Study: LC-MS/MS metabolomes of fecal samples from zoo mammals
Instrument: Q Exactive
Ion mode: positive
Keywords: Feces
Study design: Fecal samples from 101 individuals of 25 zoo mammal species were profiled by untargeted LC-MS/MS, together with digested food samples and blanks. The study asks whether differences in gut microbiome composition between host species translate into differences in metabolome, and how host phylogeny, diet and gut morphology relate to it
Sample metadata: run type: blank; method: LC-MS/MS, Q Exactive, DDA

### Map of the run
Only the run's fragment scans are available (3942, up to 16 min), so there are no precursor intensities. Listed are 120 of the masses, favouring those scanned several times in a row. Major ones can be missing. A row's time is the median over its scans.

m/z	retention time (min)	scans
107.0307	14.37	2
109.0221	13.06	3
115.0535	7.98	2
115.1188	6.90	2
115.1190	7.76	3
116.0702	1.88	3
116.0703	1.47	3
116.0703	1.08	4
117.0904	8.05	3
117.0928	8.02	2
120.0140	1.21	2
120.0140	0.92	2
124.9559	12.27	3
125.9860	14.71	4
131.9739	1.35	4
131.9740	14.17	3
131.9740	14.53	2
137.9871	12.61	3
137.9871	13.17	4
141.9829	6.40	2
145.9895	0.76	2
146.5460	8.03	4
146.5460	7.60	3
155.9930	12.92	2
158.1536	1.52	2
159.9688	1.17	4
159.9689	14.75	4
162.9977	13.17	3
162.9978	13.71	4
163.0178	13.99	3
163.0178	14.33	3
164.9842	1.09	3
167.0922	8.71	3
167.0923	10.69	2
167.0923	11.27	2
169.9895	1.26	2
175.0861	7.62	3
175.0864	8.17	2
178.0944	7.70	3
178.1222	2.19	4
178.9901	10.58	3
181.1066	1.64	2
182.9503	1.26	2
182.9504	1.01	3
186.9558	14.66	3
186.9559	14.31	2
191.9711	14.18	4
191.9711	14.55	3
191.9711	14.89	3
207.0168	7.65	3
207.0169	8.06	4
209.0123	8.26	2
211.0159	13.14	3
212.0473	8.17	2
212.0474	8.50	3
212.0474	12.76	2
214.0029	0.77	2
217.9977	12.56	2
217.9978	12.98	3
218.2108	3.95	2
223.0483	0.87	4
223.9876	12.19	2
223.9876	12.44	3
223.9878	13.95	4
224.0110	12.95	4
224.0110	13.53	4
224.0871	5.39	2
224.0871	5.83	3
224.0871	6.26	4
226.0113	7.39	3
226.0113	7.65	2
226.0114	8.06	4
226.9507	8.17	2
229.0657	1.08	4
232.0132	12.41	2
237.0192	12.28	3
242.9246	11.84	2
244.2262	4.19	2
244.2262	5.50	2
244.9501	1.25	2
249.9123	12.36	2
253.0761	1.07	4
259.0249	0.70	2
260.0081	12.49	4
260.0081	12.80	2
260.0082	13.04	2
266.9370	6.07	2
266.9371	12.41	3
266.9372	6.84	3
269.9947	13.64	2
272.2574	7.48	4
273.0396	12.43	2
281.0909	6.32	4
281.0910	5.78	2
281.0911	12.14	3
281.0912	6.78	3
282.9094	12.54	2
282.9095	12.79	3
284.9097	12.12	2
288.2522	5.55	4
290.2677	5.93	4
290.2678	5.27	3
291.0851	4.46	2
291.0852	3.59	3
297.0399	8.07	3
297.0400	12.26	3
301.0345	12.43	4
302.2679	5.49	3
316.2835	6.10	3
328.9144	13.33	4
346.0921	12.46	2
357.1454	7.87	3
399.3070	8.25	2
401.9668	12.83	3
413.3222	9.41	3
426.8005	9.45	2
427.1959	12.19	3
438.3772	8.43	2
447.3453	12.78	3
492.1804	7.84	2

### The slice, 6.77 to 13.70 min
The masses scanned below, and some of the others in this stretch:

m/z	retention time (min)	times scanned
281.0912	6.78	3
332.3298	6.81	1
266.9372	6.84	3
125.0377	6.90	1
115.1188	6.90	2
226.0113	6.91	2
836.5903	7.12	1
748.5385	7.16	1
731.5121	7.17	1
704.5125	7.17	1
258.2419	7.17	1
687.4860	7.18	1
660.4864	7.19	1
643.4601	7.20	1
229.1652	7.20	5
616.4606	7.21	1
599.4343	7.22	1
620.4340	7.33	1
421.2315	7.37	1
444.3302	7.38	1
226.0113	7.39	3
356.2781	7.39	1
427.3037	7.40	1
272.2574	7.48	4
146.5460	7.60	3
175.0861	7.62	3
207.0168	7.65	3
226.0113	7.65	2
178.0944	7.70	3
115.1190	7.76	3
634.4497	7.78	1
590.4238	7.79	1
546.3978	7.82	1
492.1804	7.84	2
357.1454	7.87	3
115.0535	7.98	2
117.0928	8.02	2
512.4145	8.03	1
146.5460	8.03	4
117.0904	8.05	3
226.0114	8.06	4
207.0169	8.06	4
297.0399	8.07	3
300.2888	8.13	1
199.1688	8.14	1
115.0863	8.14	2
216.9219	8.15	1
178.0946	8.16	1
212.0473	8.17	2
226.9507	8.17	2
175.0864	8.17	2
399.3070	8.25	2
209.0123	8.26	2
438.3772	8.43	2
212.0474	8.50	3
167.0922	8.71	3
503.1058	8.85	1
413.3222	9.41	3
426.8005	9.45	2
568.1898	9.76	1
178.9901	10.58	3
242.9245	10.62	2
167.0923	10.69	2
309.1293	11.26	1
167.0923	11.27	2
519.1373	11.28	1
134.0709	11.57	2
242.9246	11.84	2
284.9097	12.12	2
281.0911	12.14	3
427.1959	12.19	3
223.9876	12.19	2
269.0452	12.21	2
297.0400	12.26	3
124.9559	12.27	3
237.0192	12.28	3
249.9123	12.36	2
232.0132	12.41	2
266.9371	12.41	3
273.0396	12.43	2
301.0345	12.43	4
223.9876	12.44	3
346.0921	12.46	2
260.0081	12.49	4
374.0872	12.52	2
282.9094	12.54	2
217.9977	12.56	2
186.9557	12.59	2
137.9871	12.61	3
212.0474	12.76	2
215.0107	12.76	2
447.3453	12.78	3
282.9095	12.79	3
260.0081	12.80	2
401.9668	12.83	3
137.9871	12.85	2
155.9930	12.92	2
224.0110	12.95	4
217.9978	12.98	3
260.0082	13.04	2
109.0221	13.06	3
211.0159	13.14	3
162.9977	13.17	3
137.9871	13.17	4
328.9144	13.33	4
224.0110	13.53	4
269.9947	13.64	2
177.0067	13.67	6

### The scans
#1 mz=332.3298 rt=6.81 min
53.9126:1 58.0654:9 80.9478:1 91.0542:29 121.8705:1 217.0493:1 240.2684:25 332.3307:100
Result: Composition C23H42N+; not identified further. Class: Benzene and substituted derivatives.
Peaks: 332.3307 = precursor; 240.2684 = C16H34N+; 91.0542 = C7H7+; 58.0654 = C3H8N+

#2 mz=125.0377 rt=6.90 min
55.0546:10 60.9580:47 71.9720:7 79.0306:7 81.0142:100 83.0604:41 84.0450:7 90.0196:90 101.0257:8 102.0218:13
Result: No formula scored well. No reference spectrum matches.

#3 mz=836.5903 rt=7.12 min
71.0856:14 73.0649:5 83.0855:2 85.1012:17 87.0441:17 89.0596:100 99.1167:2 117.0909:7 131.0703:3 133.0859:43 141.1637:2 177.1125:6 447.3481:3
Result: Likely formula C40H82O16 ([M+NH4]+, ion C40H86NO16+). Class: Organooxygen compounds.
Possible structures for C40H82O16 [M+NH4]+ (probability): 48% CCCCCCCCCCOCCOCCOCCOCCOCCOCCOCCOCCOCCOCCOCCOCCOCCOCCOCCO; 52% not listed
Peaks: 177.1125 = C8H17O4+; 133.0859 = C6H13O3+; 117.0909 = C6H13O2+; 89.0596 = C4H9O2+; 87.0441 = C4H7O2+; 85.1012 = C6H13+; 73.0649 = C4H9O+; 71.0856 = C5H11+

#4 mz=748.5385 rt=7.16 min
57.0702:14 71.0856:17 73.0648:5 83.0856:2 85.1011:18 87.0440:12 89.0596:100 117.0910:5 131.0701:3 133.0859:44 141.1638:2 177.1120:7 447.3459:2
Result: Tentatively CCCCCCCCCCOCCOCCOCCOCCOCCOCCOCCOCCOCCOCCOCCOCCOCCO or a related isomer (C36H74O14, [M+NH4]+). Class: Organooxygen compounds.
Peaks: 177.1120 = C8H17O4+; 133.0859 = C6H13O3+; 117.0910 = C6H13O2+; 89.0596 = C4H9O2+; 87.0440 = C4H7O2+; 85.1011 = C6H13+; 73.0648 = C4H9O+; 71.0856 = C5H11+; 57.0702 = C4H9+

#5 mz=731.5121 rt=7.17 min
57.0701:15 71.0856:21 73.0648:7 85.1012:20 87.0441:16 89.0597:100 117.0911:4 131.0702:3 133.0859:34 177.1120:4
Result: Comes out with scan 4, and the two masses fit one molecule, C36H74O14, as [M+NH4]+ there and [M+H]+ here. So this ion is probably C36H75O14+.
Peaks: 177.1120 = C8H17O4+; 133.0859 = C6H13O3+; 117.0911 = C6H13O2+; 89.0597 = C4H9O2+; 87.0441 = C4H7O2+; 85.1012 = C6H13+; 73.0648 = C4H9O+; 71.0856 = C5H11+; 57.0701 = C4H9+

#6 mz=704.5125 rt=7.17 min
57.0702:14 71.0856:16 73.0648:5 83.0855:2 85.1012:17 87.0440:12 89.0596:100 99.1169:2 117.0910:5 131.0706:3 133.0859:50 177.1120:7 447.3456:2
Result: Tentatively CCCCCCCCCCOCCOCCOCCOCCOCCOCCOCCOCCOCCOCCOCCOCCO or a related isomer (C34H70O13, [M+NH4]+). Class: Organooxygen compounds.
Peaks: 177.1120 = C8H17O4+; 133.0859 = C6H13O3+; 117.0910 = C6H13O2+; 89.0596 = C4H9O2+; 87.0440 = C4H7O2+; 85.1012 = C6H13+; 73.0648 = C4H9O+; 71.0856 = C5H11+; 57.0702 = C4H9+

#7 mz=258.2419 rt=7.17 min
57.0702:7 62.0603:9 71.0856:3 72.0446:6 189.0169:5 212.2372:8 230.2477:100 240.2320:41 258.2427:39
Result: Likely formula C15H31NO2 ([M+H]+, ion C15H32NO2+). Class: Carboxylic acids and derivatives.
Possible structures for C15H31NO2 [M+H]+ (probability): 20% CCCCCCCCCCCCN(C=O)CCO (in silico); 80% not listed
Peaks: 258.2427 = precursor; 240.2320 = C15H30NO+; 230.2477 = C14H32NO+; 212.2372 = C14H30N+; 72.0446 = C3H6NO+; 62.0603 = C2H8NO+; 57.0702 = C4H9+

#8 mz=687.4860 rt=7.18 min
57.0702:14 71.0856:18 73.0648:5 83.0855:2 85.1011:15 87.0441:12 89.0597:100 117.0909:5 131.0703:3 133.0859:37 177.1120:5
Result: Comes out with scan 6, and together they fit one molecule, C34H70O13, as [M+NH4]+ there and [M+H]+ here. The ion is then C34H71O13+.
Peaks: 177.1120 = C8H17O4+; 133.0859 = C6H13O3+; 117.0909 = C6H13O2+; 89.0597 = C4H9O2+; 87.0441 = C4H7O2+; 85.1011 = C6H13+; 73.0648 = C4H9O+; 71.0856 = C5H11+; 57.0702 = C4H9+

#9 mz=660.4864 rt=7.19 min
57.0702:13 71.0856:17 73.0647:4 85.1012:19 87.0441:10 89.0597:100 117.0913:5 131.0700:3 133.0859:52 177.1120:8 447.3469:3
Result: Tentatively CCCCCCCCCCOCCOCCOCCOCCOCCOCCOCCOCCOCCOCCOCCO or a related isomer (C32H66O12, [M+NH4]+).
Peaks: 177.1120 = C8H17O4+; 133.0859 = C6H13O3+; 117.0913 = C6H13O2+; 89.0597 = C4H9O2+; 87.0441 = C4H7O2+; 85.1012 = C6H13+; 71.0856 = C5H11+; 57.0702 = C4H9+

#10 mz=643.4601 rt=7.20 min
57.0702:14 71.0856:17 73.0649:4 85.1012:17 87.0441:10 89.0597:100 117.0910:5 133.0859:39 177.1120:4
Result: Comes out with scan 9, and together they fit one molecule, C32H66O12, as [M+NH4]+ there and [M+H]+ here. The ion is then C32H67O12+.
Peaks: 177.1120 = C8H17O4+; 133.0859 = C6H13O3+; 117.0910 = C6H13O2+; 89.0597 = C4H9O2+; 87.0441 = C4H7O2+; 85.1012 = C6H13+; 73.0649 = C4H9O+; 71.0856 = C5H11+; 57.0702 = C4H9+

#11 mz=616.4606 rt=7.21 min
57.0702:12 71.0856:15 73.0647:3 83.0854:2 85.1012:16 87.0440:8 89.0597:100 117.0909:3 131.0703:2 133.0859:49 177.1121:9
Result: Likely formula C30H62O11 ([M+NH4]+, ion C30H66NO11+). Class: Organooxygen compounds.
Possible structures for C30H62O11 [M+NH4]+ (probability): 46% CCCCCCCCCCOCCOCCOCCOCCOCCOCCOCCOCCOCCOCCO; 54% not listed
Peaks: 177.1121 = C8H17O4+; 133.0859 = C6H13O3+; 89.0597 = C4H9O2+; 87.0440 = C4H7O2+; 85.1012 = C6H13+; 71.0856 = C5H11+; 57.0702 = C4H9+

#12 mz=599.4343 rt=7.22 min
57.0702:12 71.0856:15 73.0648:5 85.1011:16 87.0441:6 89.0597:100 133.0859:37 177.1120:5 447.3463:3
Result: Elutes with scan 11, and the two masses fit one molecule, C30H62O11, as [M+NH4]+ there and [M+H]+ here. Tentatively CCCCCCCCCCOCCOCCOCCOCCOCCOCCOCCOCCOCCOCCO or a related isomer (C30H62O11, [M+H]+). Class: Organooxygen compounds.
Peaks: 177.1120 = C8H17O4+; 133.0859 = C6H13O3+; 89.0597 = C4H9O2+; 87.0441 = C4H7O2+; 85.1011 = C6H13+; 73.0648 = C4H9O+; 71.0856 = C5H11+; 57.0702 = C4H9+

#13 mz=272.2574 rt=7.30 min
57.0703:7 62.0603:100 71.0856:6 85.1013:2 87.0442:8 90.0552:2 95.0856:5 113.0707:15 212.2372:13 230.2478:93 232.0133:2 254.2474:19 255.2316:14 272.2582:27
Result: [M+H]+ of NAE 14:0, C16H33NO2 (rule-based lipid annotation). The spectrum gives chain length, not branching or attachment site.
Peaks: 272.2582 = precursor; 255.2316 = C16H31O2+; 254.2474 = C16H32NO+; 230.2478 = C14H32NO+; 212.2372 = C14H30N+; 95.0856 = C7H11+; 87.0442 = C4H7O2+; 71.0856 = C5H11+; 62.0603 = C2H8NO+; 57.0703 = C4H9+

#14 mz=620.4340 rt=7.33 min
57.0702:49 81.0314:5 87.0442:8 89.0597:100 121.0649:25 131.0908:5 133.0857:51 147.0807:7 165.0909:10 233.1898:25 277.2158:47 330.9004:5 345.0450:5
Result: Tentatively CCCCCCCCc1ccc(OCCOCCOCCOCCOCCOCCOCCOCCOCCO)cc1 or a related isomer (C32H58O10, [M+NH4]+).
Peaks: 277.2158 = C18H29O2+; 233.1898 = C16H25O+; 165.0909 = C10H13O2+; 147.0807 = C10H11O+; 133.0857 = C6H13O3+; 121.0649 = C8H9O+; 89.0597 = C4H9O2+; 87.0442 = C4H7O2+; 57.0702 = C4H9+

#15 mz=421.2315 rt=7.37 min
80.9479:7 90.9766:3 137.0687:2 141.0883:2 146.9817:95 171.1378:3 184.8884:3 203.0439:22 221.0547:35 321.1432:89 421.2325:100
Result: Likely formula C18H39O7P ([M+Na]+, ion C18H39NaO7P+).
Possible structures for C18H39O7P [M+Na]+ (probability): 17% Tri(butoxyethyl)phosphate, CCCCOCCOP(=O)(OCCOCCCC)OCCOCCCC; 83% not listed
Peaks: 421.2325 = precursor; 321.1432 = C12H27NaO6P+; 221.0547 = C6H15NaO5P+; 203.0439 = C6H13NaO4P+; 146.9817 = C2H5NaO4P+

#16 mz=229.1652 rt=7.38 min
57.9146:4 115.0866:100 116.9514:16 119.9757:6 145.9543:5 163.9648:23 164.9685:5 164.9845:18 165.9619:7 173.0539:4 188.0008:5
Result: Composition C10H21N4O2+; not identified further.
Peaks: 115.0866 = C5H11N2O+

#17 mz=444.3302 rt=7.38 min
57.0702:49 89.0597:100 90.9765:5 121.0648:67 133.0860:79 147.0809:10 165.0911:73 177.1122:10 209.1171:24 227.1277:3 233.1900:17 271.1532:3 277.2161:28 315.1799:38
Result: [M+NH4]+ of C24H42O6, probably CC(C)(C)CC(C)(C)c1ccc(OCCOCCOCCOCCOCCO)cc1. Class: Benzene and substituted derivatives.
Possible structures for C24H42O6 [M+NH4]+ (probability): 76% CC(C)(C)CC(C)(C)c1ccc(OCCOCCOCCOCCOCCO)cc1; 24% not listed
Peaks: 315.1799 = C16H27O6+ (*c1ccc(OCCOCCOCCOCCOCCO)cc1); 233.1900 = C16H25O+ (*CCOc1ccc(C(C)(C)CC(C)(C)C)cc1); 209.1171 = C12H17O3+; 165.0911 = C10H13O2+; 147.0809 = C10H11O+; 121.0648 = C8H9O+; 57.0702 = C4H9+ (*C(C)(C)C)

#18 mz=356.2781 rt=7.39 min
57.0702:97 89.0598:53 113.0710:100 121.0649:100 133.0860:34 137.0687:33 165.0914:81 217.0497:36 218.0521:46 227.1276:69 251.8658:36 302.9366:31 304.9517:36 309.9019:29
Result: Composition C20H38NO4+; not identified further.
Peaks: 227.1276 = C12H19O4+; 165.0914 = C10H13O2+; 121.0649 = C8H9O+; 57.0702 = C4H9+

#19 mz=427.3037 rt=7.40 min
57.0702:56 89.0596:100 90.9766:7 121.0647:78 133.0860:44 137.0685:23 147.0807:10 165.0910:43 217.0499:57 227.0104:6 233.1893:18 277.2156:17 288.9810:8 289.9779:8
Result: Appears at about the same time as scan 17, and the two masses fit one molecule, C24H42O6, as [M+NH4]+ there and [M+H]+ here. Tentatively CC(C)(C)CC(C)(C)c1ccc(OCCOCCOCCOCCOCCO)cc1 (C24H42O6, [M+H]+).
Possible structures for C24H42O6 [M+H]+ (probability): 65% CC(C)(C)CC(C)(C)c1ccc(OCCOCCOCCOCCOCCO)cc1; 35% not listed
Peaks: 277.2156 = C18H29O2+; 233.1893 = C16H25O+; 165.0910 = C10H13O2+; 147.0807 = C10H11O+; 121.0647 = C8H9O+; 57.0702 = C4H9+

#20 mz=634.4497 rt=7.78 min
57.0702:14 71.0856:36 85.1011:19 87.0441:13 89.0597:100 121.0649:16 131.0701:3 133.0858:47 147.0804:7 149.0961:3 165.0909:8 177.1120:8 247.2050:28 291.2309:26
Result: Level 2: Nonoxynol-9 | C33H60O10 | [M+NH4]+ | CCCCCCCCCc1ccc(OCCOCCOCCOCCOCCOCCOCCOCCOCCO)cc1 No standard was run, so an isomer is possible.
Peaks: 291.2309 = C19H31O2+ (*CCOCCOc1ccc(CCCCCCCCC)cc1); 247.2050 = C17H27O+ (*CCOc1ccc(CCCCCCCCC)cc1); 177.1120 = C8H17O4+ (*CCOCCOCCOCCO); 165.0909 = C10H13O2+; 149.0961 = C10H13O+; 147.0804 = C10H11O+; 133.0858 = C6H13O3+ (*CCOCCOCCO); 131.0701 = C6H11O3+; 121.0649 = C8H9O+; 89.0597 = C4H9O2+ (*CCOCCO); 87.0441 = C4H7O2+; 85.1011 = C6H13+ (*CCCCCC); 71.0856 = C5H11+ (*CCCCC); 57.0702 = C4H9+ (*CCCC)

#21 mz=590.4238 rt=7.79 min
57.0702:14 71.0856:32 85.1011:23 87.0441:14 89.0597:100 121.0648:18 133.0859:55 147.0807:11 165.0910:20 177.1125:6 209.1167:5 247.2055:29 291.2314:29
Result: Likely formula C31H56O9 ([M+NH4]+, ion C31H60NO9+). Class: Phenol ethers.
Possible structures for C31H56O9 [M+NH4]+ (probability): 42% CCCCCCCCCc1ccc(OCCOCCOCCOCCOCCOCCOCCOCCO)cc1; 7% CCCCCCC(C)(C)c1ccc(OCCOCCOCCOCCOCCOCCOCCOCCO)cc1; 3% CCC(C)CCC(CC)c1ccc(OCCOCCOCCOCCOCCOCCOCCOCCO)cc1; 48% not listed
Peaks: 291.2314 = C19H31O2+; 247.2055 = C17H27O+; 209.1167 = C12H17O3+; 165.0910 = C10H13O2+; 147.0807 = C10H11O+; 121.0648 = C8H9O+; 87.0441 = C4H7O2+; 85.1011 = C6H13+; 71.0856 = C5H11+; 57.0702 = C4H9+

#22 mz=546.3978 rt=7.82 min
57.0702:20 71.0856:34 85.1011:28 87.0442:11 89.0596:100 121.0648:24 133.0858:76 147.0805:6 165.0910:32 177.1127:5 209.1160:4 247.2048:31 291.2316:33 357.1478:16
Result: Likely formula C29H52O8 ([M+NH4]+, ion C29H56NO8+). Class: Phenol ethers.
Possible structures for C29H52O8 [M+NH4]+ (probability): 49% CCCCCCCCCc1ccc(OCCOCCOCCOCCOCCOCCOCCO)cc1; 6% CCCCCCC(C)(C)c1ccc(OCCOCCOCCOCCOCCOCCOCCO)cc1; 5% CCC(C)CCC(CC)c1ccc(OCCOCCOCCOCCOCCOCCOCCO)cc1; 3% CC(C)CCCCCCc1ccc(OCCOCCOCCOCCOCCOCCOCCO)cc1; 37% not listed
Peaks: 291.2316 = C19H31O2+; 247.2048 = C17H27O+; 165.0910 = C10H13O2+; 147.0805 = C10H11O+; 121.0648 = C8H9O+; 87.0442 = C4H7O2+; 85.1011 = C6H13+; 71.0856 = C5H11+; 57.0702 = C4H9+

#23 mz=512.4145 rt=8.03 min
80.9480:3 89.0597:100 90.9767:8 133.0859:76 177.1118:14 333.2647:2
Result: Likely formula C26H54O8 ([M+NH4]+, ion C26H58NO8+). Class: Organooxygen compounds.
Peaks: 177.1118 = C8H17O4+; 133.0859 = C6H13O3+; 89.0597 = C4H9O2+

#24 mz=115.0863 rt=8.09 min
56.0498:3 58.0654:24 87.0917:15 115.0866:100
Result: Tentatively 1,3-Dimethyl-2-imidazolidinone, CN1CCN(C)C1=O (C5H10N2O, [M+H]+).
Possible structures for C5H10N2O [M+H]+ (probability): 68% 1,3-Dimethyl-2-imidazolidinone, CN1CCN(C)C1=O; 7% 1-methylpiperazin-2-one, CN1CCNCC1=O; 25% not listed
Peaks: 115.0866 = precursor; 87.0917 = C4H11N2+; 58.0654 = C3H8N+; 56.0498 = C3H6N+

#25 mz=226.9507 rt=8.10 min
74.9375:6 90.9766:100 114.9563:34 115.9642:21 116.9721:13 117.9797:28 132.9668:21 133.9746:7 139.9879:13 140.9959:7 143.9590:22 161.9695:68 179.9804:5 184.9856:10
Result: Likely salt cluster ion.

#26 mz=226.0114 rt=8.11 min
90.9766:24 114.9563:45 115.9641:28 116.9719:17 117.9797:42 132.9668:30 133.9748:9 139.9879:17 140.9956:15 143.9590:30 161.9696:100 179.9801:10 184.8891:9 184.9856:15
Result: Likely inorganic or metal-containing ion.

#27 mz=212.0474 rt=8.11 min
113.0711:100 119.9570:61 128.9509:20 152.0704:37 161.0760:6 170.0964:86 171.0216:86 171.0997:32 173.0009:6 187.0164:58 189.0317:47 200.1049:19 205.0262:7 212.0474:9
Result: Reads as iron adduct ion (FeC7H14N3O+).

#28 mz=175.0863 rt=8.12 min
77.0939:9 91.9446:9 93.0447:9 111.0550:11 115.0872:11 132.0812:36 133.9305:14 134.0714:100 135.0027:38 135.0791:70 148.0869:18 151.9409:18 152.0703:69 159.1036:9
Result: Losses from the precursor: HNCO to 132.0812. Fragments with one fitting formula: 134.0714 C7H8N3+, 132.0812 C9H10N+, 93.0447 C5H5N2+. No formula scored well. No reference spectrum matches.

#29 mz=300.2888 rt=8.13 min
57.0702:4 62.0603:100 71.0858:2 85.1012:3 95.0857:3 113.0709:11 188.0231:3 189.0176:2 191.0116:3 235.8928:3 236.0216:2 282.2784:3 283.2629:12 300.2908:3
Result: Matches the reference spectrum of Palmitoylethanolamide. Formula C18H37NO2, ion [M+H]+, structure CCCCCCCCCCCCCCCC(=O)NCCO. In shorthand, NAE 16:0. The spectrum does not place double bonds or branches.
Peaks: 300.2908 = precursor; 283.2629 = C18H35O2+; 282.2784 = C18H36NO+; 95.0857 = C7H11+; 85.1012 = C6H13+; 71.0858 = C5H11+; 62.0603 = C2H8NO+; 57.0702 = C4H9+

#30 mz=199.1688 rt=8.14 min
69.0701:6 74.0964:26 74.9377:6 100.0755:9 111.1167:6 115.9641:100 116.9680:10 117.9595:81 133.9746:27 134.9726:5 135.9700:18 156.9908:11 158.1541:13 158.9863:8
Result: Composition C12H23O2+; not identified further. A better scan would help confirm this. Much of the strong signal is not assigned to this ion.

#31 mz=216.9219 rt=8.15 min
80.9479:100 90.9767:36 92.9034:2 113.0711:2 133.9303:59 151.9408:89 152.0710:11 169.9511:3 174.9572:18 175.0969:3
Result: Likely inorganic or metal-containing ion.

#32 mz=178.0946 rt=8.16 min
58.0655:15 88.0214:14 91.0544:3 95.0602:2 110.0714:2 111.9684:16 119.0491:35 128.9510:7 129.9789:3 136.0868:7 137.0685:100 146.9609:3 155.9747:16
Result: Fragments with one fitting formula: 136.0868 C7H10N3+, 58.0655 C3H8N+. No formula scored well. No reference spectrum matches.

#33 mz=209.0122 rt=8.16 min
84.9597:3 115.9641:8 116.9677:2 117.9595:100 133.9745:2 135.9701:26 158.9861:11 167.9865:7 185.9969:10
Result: Likely inorganic or metal-containing ion.

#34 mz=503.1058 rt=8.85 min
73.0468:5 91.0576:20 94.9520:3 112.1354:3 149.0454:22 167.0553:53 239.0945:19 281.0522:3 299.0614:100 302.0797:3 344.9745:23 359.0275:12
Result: Likely siloxane background ion.

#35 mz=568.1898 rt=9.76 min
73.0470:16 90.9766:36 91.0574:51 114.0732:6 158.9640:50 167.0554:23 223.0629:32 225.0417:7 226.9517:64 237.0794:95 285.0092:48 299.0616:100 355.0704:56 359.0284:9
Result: Likely siloxane background ion.

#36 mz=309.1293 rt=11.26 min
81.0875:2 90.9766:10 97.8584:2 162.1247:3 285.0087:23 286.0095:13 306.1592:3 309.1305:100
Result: Likely siloxane background ion.

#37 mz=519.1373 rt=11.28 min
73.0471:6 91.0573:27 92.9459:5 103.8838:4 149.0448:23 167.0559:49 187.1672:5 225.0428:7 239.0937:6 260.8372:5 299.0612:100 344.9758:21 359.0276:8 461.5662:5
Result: Likely siloxane background ion.

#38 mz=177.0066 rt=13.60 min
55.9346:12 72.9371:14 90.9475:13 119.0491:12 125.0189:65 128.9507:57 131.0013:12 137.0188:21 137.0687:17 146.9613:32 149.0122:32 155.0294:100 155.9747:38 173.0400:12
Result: Reads as iron adduct ion (FeC2H9N4O2+). A better scan would help confirm this.

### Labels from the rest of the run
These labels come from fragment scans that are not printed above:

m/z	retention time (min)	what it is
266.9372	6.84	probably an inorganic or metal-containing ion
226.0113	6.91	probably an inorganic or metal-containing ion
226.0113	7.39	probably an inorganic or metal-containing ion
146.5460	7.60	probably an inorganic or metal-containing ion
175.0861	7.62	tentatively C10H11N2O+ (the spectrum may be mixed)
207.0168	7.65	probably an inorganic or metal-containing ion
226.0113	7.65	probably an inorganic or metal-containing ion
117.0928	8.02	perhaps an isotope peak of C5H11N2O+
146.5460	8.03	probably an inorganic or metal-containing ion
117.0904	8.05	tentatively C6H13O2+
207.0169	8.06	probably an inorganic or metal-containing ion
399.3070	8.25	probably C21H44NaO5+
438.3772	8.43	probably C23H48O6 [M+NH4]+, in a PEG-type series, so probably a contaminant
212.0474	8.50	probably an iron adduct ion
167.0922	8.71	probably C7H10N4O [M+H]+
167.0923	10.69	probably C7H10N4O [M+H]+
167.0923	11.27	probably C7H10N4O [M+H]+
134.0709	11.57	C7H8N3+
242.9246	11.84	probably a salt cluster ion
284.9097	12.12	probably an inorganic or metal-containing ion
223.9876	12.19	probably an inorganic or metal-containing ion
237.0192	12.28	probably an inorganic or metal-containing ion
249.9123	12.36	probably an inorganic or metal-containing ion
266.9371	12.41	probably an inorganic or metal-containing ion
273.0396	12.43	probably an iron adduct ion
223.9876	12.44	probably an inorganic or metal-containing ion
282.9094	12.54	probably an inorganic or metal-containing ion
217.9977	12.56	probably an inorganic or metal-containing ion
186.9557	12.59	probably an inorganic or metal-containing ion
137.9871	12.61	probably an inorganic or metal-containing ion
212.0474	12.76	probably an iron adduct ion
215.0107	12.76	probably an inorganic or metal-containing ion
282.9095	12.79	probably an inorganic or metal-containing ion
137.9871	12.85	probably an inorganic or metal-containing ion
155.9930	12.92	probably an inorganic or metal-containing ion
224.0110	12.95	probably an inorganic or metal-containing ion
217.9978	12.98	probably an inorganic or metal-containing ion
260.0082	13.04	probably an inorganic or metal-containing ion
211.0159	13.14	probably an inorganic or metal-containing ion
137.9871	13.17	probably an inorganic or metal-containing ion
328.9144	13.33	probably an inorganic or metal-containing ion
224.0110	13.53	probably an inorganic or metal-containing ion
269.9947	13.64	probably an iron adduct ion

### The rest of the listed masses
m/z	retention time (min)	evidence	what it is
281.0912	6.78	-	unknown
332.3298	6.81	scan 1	C23H42N+
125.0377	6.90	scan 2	unknown
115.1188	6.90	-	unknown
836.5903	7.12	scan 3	probably C40H82O16 [M+NH4]+, in a PEG-type series, so probably a contaminant
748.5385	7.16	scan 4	tentatively CCCCCCCCCCOCCOCCOCCOCCOCCOCCOCCOCCOCCOCCOCCOCCOCCO or an isomer, C36H74O14 [M+NH4]+, usually a lab contaminant
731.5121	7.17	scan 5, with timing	probably [M+H]+ of the molecule that gives 748.5385 (C36H74O14), usually a lab contaminant
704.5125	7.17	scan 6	tentatively CCCCCCCCCCOCCOCCOCCOCCOCCOCCOCCOCCOCCOCCOCCOCCO or an isomer, C34H70O13 [M+NH4]+, usually a lab contaminant
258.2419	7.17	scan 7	probably C15H31NO2 [M+H]+
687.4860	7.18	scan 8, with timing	probably [M+H]+ of the molecule that gives 704.5125 (C34H70O13), usually a lab contaminant
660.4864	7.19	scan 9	tentatively CCCCCCCCCCOCCOCCOCCOCCOCCOCCOCCOCCOCCOCCOCCO or an isomer, C32H66O12 [M+NH4]+, usually a lab contaminant
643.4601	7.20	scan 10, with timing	probably [M+H]+ of the molecule that gives 660.4864 (tentatively CCCCCCCCCCOCCOCCOCCOCCOCCOCCOCCOCCOCCOCCOCCO or an isomer), usually a lab contaminant
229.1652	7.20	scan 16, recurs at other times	C10H21N4O2+ (perhaps background, or a peak's tail)
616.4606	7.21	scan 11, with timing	probably [M+NH4]+ of the molecule that gives 599.4343 (tentatively CCCCCCCCCCOCCOCCOCCOCCOCCOCCOCCOCCOCCOCCO or an isomer), usually a lab contaminant
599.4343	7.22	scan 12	tentatively CCCCCCCCCCOCCOCCOCCOCCOCCOCCOCCOCCOCCOCCO or an isomer, C30H62O11 [M+H]+, usually a lab contaminant
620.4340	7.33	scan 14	tentatively CCCCCCCCc1ccc(OCCOCCOCCOCCOCCOCCOCCOCCOCCO)cc1 or an isomer, C32H58O10 [M+NH4]+, usually a lab contaminant
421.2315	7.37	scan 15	probably C18H39O7P [M+Na]+
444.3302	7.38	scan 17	likely CC(C)(C)CC(C)(C)c1ccc(OCCOCCOCCOCCOCCO)cc1, C24H42O6 [M+NH4]+, usually a lab contaminant
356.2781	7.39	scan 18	C20H38NO4+, in a PEG-type series, so probably a contaminant
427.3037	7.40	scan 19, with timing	probably [M+H]+ of the molecule that gives 444.3302 (likely CC(C)(C)CC(C)(C)c1ccc(OCCOCCOCCOCCOCCO)cc1), usually a lab contaminant
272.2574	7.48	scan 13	NAE 14:0, C16H33NO2 [M+H]+
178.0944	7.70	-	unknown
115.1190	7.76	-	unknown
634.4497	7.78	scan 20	putatively Nonoxynol-9, C33H60O10 [M+NH4]+, usually a lab contaminant
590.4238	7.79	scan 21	probably C31H56O9 [M+NH4]+, in a PEG-type series, so probably a contaminant
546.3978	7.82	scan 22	probably C29H52O8 [M+NH4]+, in a PEG-type series, so probably a contaminant
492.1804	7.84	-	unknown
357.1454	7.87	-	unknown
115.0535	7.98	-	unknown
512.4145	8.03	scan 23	probably C26H54O8 [M+NH4]+
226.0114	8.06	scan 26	probably an inorganic or metal-containing ion
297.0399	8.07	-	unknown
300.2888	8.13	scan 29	putatively Palmitoylethanolamide or an isomer, C18H37NO2 [M+H]+
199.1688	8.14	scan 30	probably C12H23O2+ (the spectrum may be mixed)
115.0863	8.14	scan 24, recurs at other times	tentatively 1,3-Dimethyl-2-imidazolidinone, C5H10N2O [M+H]+ (perhaps background, or a peak's tail)
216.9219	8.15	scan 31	probably an inorganic or metal-containing ion
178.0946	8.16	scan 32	unknown
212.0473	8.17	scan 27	probably an iron adduct ion
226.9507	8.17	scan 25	probably a salt cluster ion
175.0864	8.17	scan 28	unknown
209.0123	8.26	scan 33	probably an inorganic or metal-containing ion
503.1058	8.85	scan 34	probably a siloxane background ion
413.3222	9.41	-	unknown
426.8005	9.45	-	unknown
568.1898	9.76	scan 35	probably a siloxane background ion
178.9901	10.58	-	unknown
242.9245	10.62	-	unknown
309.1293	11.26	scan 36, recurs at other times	probably a siloxane background ion (perhaps background, or a peak's tail)
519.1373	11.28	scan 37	probably a siloxane background ion
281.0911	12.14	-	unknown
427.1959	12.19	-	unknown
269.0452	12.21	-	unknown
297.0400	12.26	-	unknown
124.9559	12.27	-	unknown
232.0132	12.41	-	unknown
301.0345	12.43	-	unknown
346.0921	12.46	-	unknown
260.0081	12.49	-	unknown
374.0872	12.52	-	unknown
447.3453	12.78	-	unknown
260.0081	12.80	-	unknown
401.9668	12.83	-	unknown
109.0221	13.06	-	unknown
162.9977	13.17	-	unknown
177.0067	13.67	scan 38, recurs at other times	probably an iron adduct ion (perhaps background, or a peak's tail)

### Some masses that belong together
- At 7.16 min, 2 masses probably come from one molecule, tentatively CCCCCCCCCCOCCOCCOCCOCCOCCOCCOCCOCCOCCOCCOCCOCCOCCO or an isomer (C36H74O14), usually a lab contaminant: 748.5385 [M+NH4]+ and 731.5121 [M+H]+.
- At 7.17 min, 2 masses probably come from one molecule, tentatively CCCCCCCCCCOCCOCCOCCOCCOCCOCCOCCOCCOCCOCCOCCOCCO or an isomer (C34H70O13), usually a lab contaminant: 704.5125 [M+NH4]+ and 687.4860 [M+H]+.
- At 7.19 min, 2 masses probably come from one molecule, tentatively CCCCCCCCCCOCCOCCOCCOCCOCCOCCOCCOCCOCCOCCOCCO or an isomer (C32H66O12), usually a lab contaminant: 660.4864 [M+NH4]+ and 643.4601 [M+H]+.
- At 7.22 min, 2 masses probably come from one molecule, tentatively CCCCCCCCCCOCCOCCOCCOCCOCCOCCOCCOCCOCCOCCO or an isomer (C30H62O11), usually a lab contaminant: 599.4343 [M+H]+ and 616.4606 [M+NH4]+.
- At 7.38 min, 2 masses probably come from one molecule, likely CC(C)(C)CC(C)(C)c1ccc(OCCOCCOCCOCCOCCO)cc1 (C24H42O6), usually a lab contaminant: 444.3302 [M+NH4]+ and 427.3037 [M+H]+.